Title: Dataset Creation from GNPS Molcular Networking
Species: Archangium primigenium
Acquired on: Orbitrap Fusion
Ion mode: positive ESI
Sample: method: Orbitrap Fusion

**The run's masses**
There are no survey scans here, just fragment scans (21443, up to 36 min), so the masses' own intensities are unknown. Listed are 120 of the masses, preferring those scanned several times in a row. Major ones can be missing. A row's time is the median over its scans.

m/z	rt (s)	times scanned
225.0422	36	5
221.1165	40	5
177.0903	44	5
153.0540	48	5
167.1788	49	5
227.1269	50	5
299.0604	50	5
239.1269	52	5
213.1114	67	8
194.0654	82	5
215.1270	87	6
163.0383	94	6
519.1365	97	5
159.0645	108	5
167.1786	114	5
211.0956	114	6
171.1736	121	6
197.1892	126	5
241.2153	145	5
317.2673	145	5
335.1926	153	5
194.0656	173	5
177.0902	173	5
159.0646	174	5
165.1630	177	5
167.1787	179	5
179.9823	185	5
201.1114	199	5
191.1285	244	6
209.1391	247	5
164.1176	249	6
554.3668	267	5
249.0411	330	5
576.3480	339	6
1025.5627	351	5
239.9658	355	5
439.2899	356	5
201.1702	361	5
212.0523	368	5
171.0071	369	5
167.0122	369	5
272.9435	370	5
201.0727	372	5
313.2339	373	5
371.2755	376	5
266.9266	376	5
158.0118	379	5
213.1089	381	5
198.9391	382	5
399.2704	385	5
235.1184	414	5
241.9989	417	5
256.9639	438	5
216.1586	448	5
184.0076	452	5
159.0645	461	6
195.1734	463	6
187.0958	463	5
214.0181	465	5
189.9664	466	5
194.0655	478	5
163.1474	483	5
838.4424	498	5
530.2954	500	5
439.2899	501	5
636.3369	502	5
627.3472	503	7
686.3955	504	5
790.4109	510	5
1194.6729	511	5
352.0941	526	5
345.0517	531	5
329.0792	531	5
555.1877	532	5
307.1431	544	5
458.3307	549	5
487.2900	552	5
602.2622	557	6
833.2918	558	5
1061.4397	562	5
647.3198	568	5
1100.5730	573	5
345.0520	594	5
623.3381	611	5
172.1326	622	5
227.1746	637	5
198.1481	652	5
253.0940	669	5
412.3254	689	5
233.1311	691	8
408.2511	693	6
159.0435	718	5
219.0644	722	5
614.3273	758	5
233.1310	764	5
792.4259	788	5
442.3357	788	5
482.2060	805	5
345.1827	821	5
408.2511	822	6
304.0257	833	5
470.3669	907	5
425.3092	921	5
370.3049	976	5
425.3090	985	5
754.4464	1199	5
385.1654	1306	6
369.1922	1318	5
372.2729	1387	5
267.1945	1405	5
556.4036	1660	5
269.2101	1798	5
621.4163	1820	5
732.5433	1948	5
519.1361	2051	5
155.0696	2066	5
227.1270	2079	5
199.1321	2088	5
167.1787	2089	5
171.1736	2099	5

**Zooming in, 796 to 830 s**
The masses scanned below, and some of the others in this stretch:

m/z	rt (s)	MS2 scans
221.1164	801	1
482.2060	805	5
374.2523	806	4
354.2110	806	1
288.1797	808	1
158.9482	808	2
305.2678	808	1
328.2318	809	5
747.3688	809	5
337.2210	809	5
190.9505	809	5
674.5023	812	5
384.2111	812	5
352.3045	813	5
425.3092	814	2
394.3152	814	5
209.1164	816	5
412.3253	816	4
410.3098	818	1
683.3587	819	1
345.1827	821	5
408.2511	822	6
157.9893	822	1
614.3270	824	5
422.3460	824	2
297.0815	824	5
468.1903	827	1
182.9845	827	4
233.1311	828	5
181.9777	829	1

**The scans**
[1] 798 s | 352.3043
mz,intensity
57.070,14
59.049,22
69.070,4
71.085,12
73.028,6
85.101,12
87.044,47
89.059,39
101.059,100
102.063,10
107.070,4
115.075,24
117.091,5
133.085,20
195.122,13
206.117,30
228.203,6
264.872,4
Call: [M+NH4]+ of C18H38O5; a weak lead is 2-[2-[2-(2-decoxyethoxy)ethoxy]ethoxy]ethanol, CCCCCCCCCCOCCOCCOCCOCCO or something close to it. Likely class: Organooxygen compounds.
Peak assignments: 57.070: C4H9+ | 59.049: C3H7O+ | 69.070: C5H9+ | 71.085: C5H11+ | 73.028: C3H5O2+ | 85.101: C6H13+ | 87.044: C4H7O2+ | 101.059: C5H9O2+ | 115.075: C6H11O2+ | 117.091: C6H13O2+ | 195.122: C8H19O5+ (C10H23N lost)

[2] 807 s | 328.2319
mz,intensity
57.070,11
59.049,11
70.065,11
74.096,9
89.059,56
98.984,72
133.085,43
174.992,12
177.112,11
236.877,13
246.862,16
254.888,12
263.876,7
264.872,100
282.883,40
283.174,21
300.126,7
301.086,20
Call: Best ion formula, uncertain: C14H34NO7+. Some main peaks are unassigned, so the spectrum may be mixed.

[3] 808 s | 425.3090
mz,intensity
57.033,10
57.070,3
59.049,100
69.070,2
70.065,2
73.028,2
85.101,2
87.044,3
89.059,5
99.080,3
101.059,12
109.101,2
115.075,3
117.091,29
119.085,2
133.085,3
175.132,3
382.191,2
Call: C21H44O8, [M+H]+: PPG (7) or an isomer (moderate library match). CC(O)COC(C)COC(C)COC(C)COC(C)COC(C)COC(C)CO.
Peak assignments: 57.033: C3H5O+ | 59.049: C3H7O+ | 89.059: C4H9O2+ | 99.080: C6H11O+ | 115.075: C6H11O2+ | 117.091: C6H13O2+ | 175.132: C9H19O3+

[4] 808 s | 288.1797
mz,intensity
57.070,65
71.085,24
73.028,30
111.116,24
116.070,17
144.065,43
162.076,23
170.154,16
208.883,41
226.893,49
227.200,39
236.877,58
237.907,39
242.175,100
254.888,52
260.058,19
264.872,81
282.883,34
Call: Ion C14H26NO5+, likely [M+H]+ of C14H25NO5; structure open.
Peak assignments: 57.070: C4H9+ | 71.085: C5H11+ | 73.028: C3H5O2+ | 111.116: C8H15+ (C6H11NO5 lost) | 116.070: C5H10NO2+ (C9H16O3 lost) | 144.065: C6H10NO3+ (C8H16O2 lost) | 162.076: C6H12NO4+ (C8H14O lost) | 170.154: C10H20NO+ (C4H6O4 lost) | 242.175: C13H24NO3+ (CH2O2 lost)

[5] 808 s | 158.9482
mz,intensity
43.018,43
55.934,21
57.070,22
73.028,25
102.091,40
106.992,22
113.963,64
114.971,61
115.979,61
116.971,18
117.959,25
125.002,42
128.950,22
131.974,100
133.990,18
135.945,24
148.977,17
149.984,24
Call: Likely iron adduct ion: FeC2H3N2O3+.

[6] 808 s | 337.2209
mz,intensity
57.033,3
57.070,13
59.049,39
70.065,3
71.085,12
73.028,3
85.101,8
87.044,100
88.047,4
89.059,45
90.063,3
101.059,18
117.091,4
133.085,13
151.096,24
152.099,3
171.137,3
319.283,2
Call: Ion C16H33O7+, likely [M+H]+ of C16H32O7; structure open.
Peak assignments: 57.070: C4H9+ | 59.049: C3H7O+ | 71.085: C5H11+ | 85.101: C6H13+ | 87.044: C4H7O2+ | 89.059: C4H9O2+ | 101.059: C5H9O2+ | 133.085: C6H13O3+ | 151.096: C6H15O4+ (C10H18O3 lost)

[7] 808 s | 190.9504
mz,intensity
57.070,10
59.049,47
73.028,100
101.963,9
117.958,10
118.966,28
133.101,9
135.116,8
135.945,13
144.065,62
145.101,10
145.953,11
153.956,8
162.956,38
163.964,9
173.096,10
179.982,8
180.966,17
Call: Mass differences fit CO to 162.956.

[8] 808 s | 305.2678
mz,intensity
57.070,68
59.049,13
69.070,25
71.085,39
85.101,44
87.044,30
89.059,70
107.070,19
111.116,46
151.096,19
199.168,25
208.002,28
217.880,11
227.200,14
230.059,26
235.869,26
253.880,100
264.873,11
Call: Ion C17H37O4+, likely [M+H]+ of C17H36O4; structure open.
Candidates for C17H36O4 [M+H]+, with the chance of each: 2-[2-(2-undecoxyethoxy)ethoxy]ethanol, CCCCCCCCCCCOCCOCCOCCO, p=16% | something else, p=84%
Peak assignments: 57.070: C4H9+ | 59.049: C3H7O+ | 69.070: C5H9+ | 71.085: C5H11+ | 85.101: C6H13+ | 87.044: C4H7O2+ | 107.070: C4H11O3+ (C13H26O lost) | 111.116: C8H15+ | 151.096: C6H15O4+ (C11H22 lost) | 227.200: C14H27O2+

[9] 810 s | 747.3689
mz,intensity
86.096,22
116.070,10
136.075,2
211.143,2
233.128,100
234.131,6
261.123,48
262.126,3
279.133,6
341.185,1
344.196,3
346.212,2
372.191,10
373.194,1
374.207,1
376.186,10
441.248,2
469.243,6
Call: Ion C39H51N6O9+, likely [M+H]+ of C39H50N6O9; structure open.
Peak assignments: 86.096: C5H12N+ | 116.070: C5H10NO2+ | 233.128: C13H17N2O2+ | 261.123: C14H17N2O3+ | 279.133: C14H19N2O4+ | 372.191: C20H26N3O4+ | 376.186: C19H26N3O5+

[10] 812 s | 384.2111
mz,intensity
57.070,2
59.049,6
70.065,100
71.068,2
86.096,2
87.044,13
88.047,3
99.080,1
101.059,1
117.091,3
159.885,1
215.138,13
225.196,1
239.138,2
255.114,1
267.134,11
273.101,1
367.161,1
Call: Ion C18H30N3O6+, likely [M+H]+ of C18H29N3O6; structure open.
Peak assignments: 59.049: C3H7O+ | 70.065: C4H8N+ | 87.044: C4H7O2+ | 215.138: C10H19N2O3+ (C8H11NO3 lost) | 267.134: C13H19N2O4+ (C5H11NO2 lost)

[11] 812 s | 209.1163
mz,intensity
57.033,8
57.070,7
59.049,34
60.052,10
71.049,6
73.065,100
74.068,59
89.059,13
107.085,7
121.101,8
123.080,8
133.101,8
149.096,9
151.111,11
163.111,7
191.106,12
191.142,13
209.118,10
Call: Ion C12H17O3+, likely [M+H]+ of C12H16O3; structure open.
Peak assignments: 57.033: C3H5O+ (C9H12O2 lost) | 57.070: C4H9+ (C8H8O3 lost) | 59.049: C3H7O+ (C9H10O2 lost) | 71.049: C4H7O+ (C8H10O2 lost) | 73.065: C4H9O+ (C8H8O2 lost) | 107.085: C8H11+ (C4H6O3 lost) | 121.101: C9H13+ (C3H4O3 lost) | 123.080: C8H11O+ (C4H6O2 lost) | 133.101: C10H13+ (C2H4O3 lost) | 149.096: C10H13O+ (C2H4O2 lost) | 151.111: C10H15O+ (C2H2O2 lost) | 163.111: C11H15O+ (CH2O2 lost) | 191.106: C12H15O2+ (H2O lost) | 209.118: C12H17O3+ precursor

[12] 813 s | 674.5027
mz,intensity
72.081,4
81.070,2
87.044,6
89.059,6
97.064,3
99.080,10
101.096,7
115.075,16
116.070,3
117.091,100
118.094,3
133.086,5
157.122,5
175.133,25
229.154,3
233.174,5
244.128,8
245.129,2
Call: Likely PPG (11), CC(O)COC(C)COC(C)COC(C)COC(C)COC(C)COC(C)COC(C)COC(C)COC(C)COC(C)CO or a close isomer (C33H68O12, [M+NH4]+). Likely class: Organooxygen compounds.
Candidates for C33H68O12 [M+NH4]+, with the chance of each: PPG (11), CC(O)COC(C)COC(C)COC(C)COC(C)COC(C)COC(C)COC(C)COC(C)COC(C)COC(C)CO, p=35% | something else, p=65%
Peak assignments: 87.044: C4H7O2+ | 89.059: C4H9O2+ | 99.080: C6H11O+ | 101.096: C6H13O+ | 115.075: C6H11O2+ | 117.091: C6H13O2+ | 133.086: C6H13O3+ | 157.122: C9H17O2+ | 175.133: C9H19O3+ | 233.174: C12H25O4+

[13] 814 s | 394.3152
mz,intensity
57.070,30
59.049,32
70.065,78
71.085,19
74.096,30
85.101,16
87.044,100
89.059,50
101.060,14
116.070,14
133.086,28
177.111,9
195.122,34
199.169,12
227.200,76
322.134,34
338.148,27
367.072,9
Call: Best ion formula, uncertain: C20H44NO6+. This scan alone may not settle the call.
Peak assignments: 57.070: C4H9+ | 59.049: C3H7O+ | 71.085: C5H11+ | 85.101: C6H13+ | 87.044: C4H7O2+ | 89.059: C4H9O2+ | 101.060: C5H9O2+ | 133.086: C6H13O3+ | 177.111: C8H17O4+ | 195.122: C8H19O5+ (C12H25NO lost) | 199.169: C12H23O2+

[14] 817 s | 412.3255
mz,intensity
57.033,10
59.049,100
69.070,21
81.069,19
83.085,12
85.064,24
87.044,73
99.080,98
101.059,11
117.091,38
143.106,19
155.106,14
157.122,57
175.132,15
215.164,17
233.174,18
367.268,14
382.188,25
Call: Ion C20H46NO7+, likely [M+NH4]+ of C20H42O7; structure open.
Peak assignments: 57.033: C3H5O+ | 59.049: C3H7O+ | 69.070: C5H9+ | 81.069: C6H9+ | 83.085: C6H11+ | 85.064: C5H9O+ | 87.044: C4H7O2+ | 99.080: C6H11O+ | 101.059: C5H9O2+ | 117.091: C6H13O2+ | 143.106: C8H15O2+ | 155.106: C9H15O2+ | 157.122: C9H17O2+ | 175.132: C9H19O3+ | 215.164: C12H23O3+ | 367.268: C18H39O7+ (C2H7N lost)

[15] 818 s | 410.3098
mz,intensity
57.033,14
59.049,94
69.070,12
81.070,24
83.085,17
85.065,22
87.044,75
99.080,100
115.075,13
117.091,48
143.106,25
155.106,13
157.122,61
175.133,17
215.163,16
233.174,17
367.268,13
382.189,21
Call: Best ion formula, uncertain: C20H44NO7+.
Peak assignments: 57.033: C3H5O+ | 59.049: C3H7O+ | 69.070: C5H9+ | 81.070: C6H9+ | 83.085: C6H11+ | 85.065: C5H9O+ | 87.044: C4H7O2+ | 99.080: C6H11O+ | 115.075: C6H11O2+ | 117.091: C6H13O2+ | 143.106: C8H15O2+ | 155.106: C9H15O2+ | 157.122: C9H17O2+ | 175.133: C9H19O3+ | 215.163: C12H23O3+ | 233.174: C12H25O4+ (C8H19NO3 lost) | 367.268: C18H39O7+ (C2H5N lost)

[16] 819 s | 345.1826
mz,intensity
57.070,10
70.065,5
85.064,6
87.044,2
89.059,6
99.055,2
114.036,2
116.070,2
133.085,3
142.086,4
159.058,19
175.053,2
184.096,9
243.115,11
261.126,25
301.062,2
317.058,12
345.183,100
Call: Best ion formula, uncertain: C16H29N2O4S+.
Peak assignments: 57.070: C4H9+ | 70.065: C4H8N+ | 85.064: C5H9O+ | 87.044: C4H7O2+ | 99.055: C4H7N2O+ | 114.036: C5H8NS+ | 116.070: C5H10NO2+ | 142.086: C7H12NO2+ | 159.058: C6H11N2OS+ (C10H18O3 lost) | 184.096: C9H14NO3+ (C7H15NOS lost) | 243.115: C11H19N2O2S+ (C5H10O2 lost) | 261.126: C11H21N2O3S+ (C5H8O lost) | 345.183: C16H29N2O4S+ precursor

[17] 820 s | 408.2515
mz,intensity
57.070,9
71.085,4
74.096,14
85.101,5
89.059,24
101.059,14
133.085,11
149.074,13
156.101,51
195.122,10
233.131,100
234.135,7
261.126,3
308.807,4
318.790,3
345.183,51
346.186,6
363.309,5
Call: Small ions: 156.101 C8H14NO2+, 133.085 C6H13O3+, 101.059 C5H9O2+, 89.059 C4H9O2+, 74.096 C4H12N+, 57.070 C4H9+. Often a marker: 89.059 (polyethylene glycol unit); isomers are possible.

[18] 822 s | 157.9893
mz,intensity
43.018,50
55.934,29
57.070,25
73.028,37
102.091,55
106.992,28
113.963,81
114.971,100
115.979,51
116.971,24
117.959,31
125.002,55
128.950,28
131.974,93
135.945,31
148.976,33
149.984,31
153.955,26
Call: Likely iron adduct ion: FeC4H8NO2+.

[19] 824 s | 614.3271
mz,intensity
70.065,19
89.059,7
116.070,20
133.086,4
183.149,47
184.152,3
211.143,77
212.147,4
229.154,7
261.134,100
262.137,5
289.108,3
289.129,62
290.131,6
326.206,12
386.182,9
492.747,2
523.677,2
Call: Best ion formula, uncertain: C30H44N7O7+.
Peak assignments: 70.065: C4H8N+ | 116.070: C5H10NO2+ | 183.149: C10H19N2O+ | 211.143: C11H19N2O2+ | 229.154: C11H21N2O3+ | 261.134: C13H17N4O2+ | 289.129: C14H17N4O3+ | 326.206: C16H28N3O4+ | 386.182: C19H24N5O4+

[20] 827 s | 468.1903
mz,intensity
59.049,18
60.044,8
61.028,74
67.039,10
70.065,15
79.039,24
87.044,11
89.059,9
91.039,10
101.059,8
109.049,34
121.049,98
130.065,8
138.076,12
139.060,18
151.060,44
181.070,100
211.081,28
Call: Small ions: 151.060 C5H11O5+, 130.065 C9H8N+, 121.049 C4H9O4+, 109.049 C3H9O4+, 101.059 C5H9O2+, 91.039 C3H7O3+, 89.059 C4H9O2+, 87.044 C4H7O2+, 79.039 C2H7O3+, 70.065 C4H8N+, 61.028 C2H5O2+, 60.044 C2H6NO+, 59.049 C3H7O+. Often a marker: 70.065 (proline immonium); isomers are possible.

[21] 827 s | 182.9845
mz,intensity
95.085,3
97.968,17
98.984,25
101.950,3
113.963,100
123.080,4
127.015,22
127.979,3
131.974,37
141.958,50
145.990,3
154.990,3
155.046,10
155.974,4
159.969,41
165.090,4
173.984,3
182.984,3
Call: Likely iron adduct ion: FeC5H7N2O2+.

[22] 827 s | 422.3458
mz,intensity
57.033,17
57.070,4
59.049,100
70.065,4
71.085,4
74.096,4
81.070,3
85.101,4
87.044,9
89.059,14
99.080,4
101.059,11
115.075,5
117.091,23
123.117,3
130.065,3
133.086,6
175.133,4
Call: Ion C22H48NO6+, likely [M+NH4]+ of C22H44O6; structure open.
Peak assignments: 57.033: C3H5O+ | 59.049: C3H7O+ | 71.085: C5H11+ | 87.044: C4H7O2+ | 99.080: C6H11O+ | 101.059: C5H9O2+ | 115.075: C6H11O2+ | 117.091: C6H13O2+ | 175.133: C9H19O3+

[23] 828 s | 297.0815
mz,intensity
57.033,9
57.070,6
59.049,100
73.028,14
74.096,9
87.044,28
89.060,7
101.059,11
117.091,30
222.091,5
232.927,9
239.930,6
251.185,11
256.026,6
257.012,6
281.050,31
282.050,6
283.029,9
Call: Small ions: 101.059 C5H9O2+, 89.060 C4H9O2+, 87.044 C4H7O2+, 74.096 C4H12N+, 73.028 C3H5O2+, 59.049 C3H7O+, 57.070 C4H9+, 57.033 C3H5O+.

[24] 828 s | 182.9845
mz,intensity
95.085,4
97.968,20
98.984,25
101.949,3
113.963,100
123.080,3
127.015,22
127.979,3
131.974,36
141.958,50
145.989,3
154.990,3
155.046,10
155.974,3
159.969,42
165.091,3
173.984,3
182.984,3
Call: Likely iron adduct ion: FeC5H7N2O2+.

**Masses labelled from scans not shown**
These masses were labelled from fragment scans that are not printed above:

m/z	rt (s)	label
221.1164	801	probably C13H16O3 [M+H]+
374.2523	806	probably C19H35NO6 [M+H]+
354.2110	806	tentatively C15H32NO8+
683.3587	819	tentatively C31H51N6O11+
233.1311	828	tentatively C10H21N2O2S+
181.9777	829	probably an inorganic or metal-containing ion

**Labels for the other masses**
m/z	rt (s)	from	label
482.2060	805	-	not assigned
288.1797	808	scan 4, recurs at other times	probably C14H25NO5 [M+H]+ (perhaps background, or a peak's tail)
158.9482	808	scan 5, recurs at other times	probably an iron adduct ion (perhaps background, or a peak's tail)
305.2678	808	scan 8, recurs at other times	probably C17H36O4 [M+H]+ (perhaps background, or a peak's tail)
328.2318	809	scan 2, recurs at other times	tentatively C14H34NO7+ (the spectrum may be mixed) (perhaps background, or a peak's tail)
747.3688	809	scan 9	probably C39H50N6O9 [M+H]+
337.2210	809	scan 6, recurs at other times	probably C16H32O7 [M+H]+ (perhaps background, or a peak's tail)
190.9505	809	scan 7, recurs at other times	not assigned (perhaps background, or a peak's tail)
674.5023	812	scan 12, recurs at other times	likely PPG (11) or an isomer, C33H68O12 [M+NH4]+, usually a lab contaminant (perhaps background, or a peak's tail)
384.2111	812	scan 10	probably C18H29N3O6 [M+H]+
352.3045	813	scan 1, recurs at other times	tentatively 2-[2-[2-(2-decoxyethoxy)ethoxy]ethoxy]ethanol or an isomer, C18H38O5 [M+NH4]+, usually a lab contaminant (perhaps background, or a peak's tail)
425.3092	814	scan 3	tentatively PPG (7) or an isomer, C21H44O8 [M+H]+, usually a lab contaminant
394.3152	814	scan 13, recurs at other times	tentatively C20H44NO6+ (perhaps background, or a peak's tail)
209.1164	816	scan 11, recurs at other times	probably C12H16O3 [M+H]+ (perhaps background, or a peak's tail)
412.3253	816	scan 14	probably C20H42O7 [M+NH4]+
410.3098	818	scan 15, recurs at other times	tentatively C20H44NO7+ (perhaps background, or a peak's tail)
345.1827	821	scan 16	tentatively C16H29N2O4S+
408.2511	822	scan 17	not assigned
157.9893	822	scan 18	probably an iron adduct ion
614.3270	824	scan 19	tentatively C30H44N7O7+
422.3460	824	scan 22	probably C22H44O6 [M+NH4]+
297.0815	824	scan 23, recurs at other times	not assigned (perhaps background, or a peak's tail)
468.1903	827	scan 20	not assigned
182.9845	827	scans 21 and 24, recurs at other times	probably an iron adduct ion (perhaps background, or a peak's tail)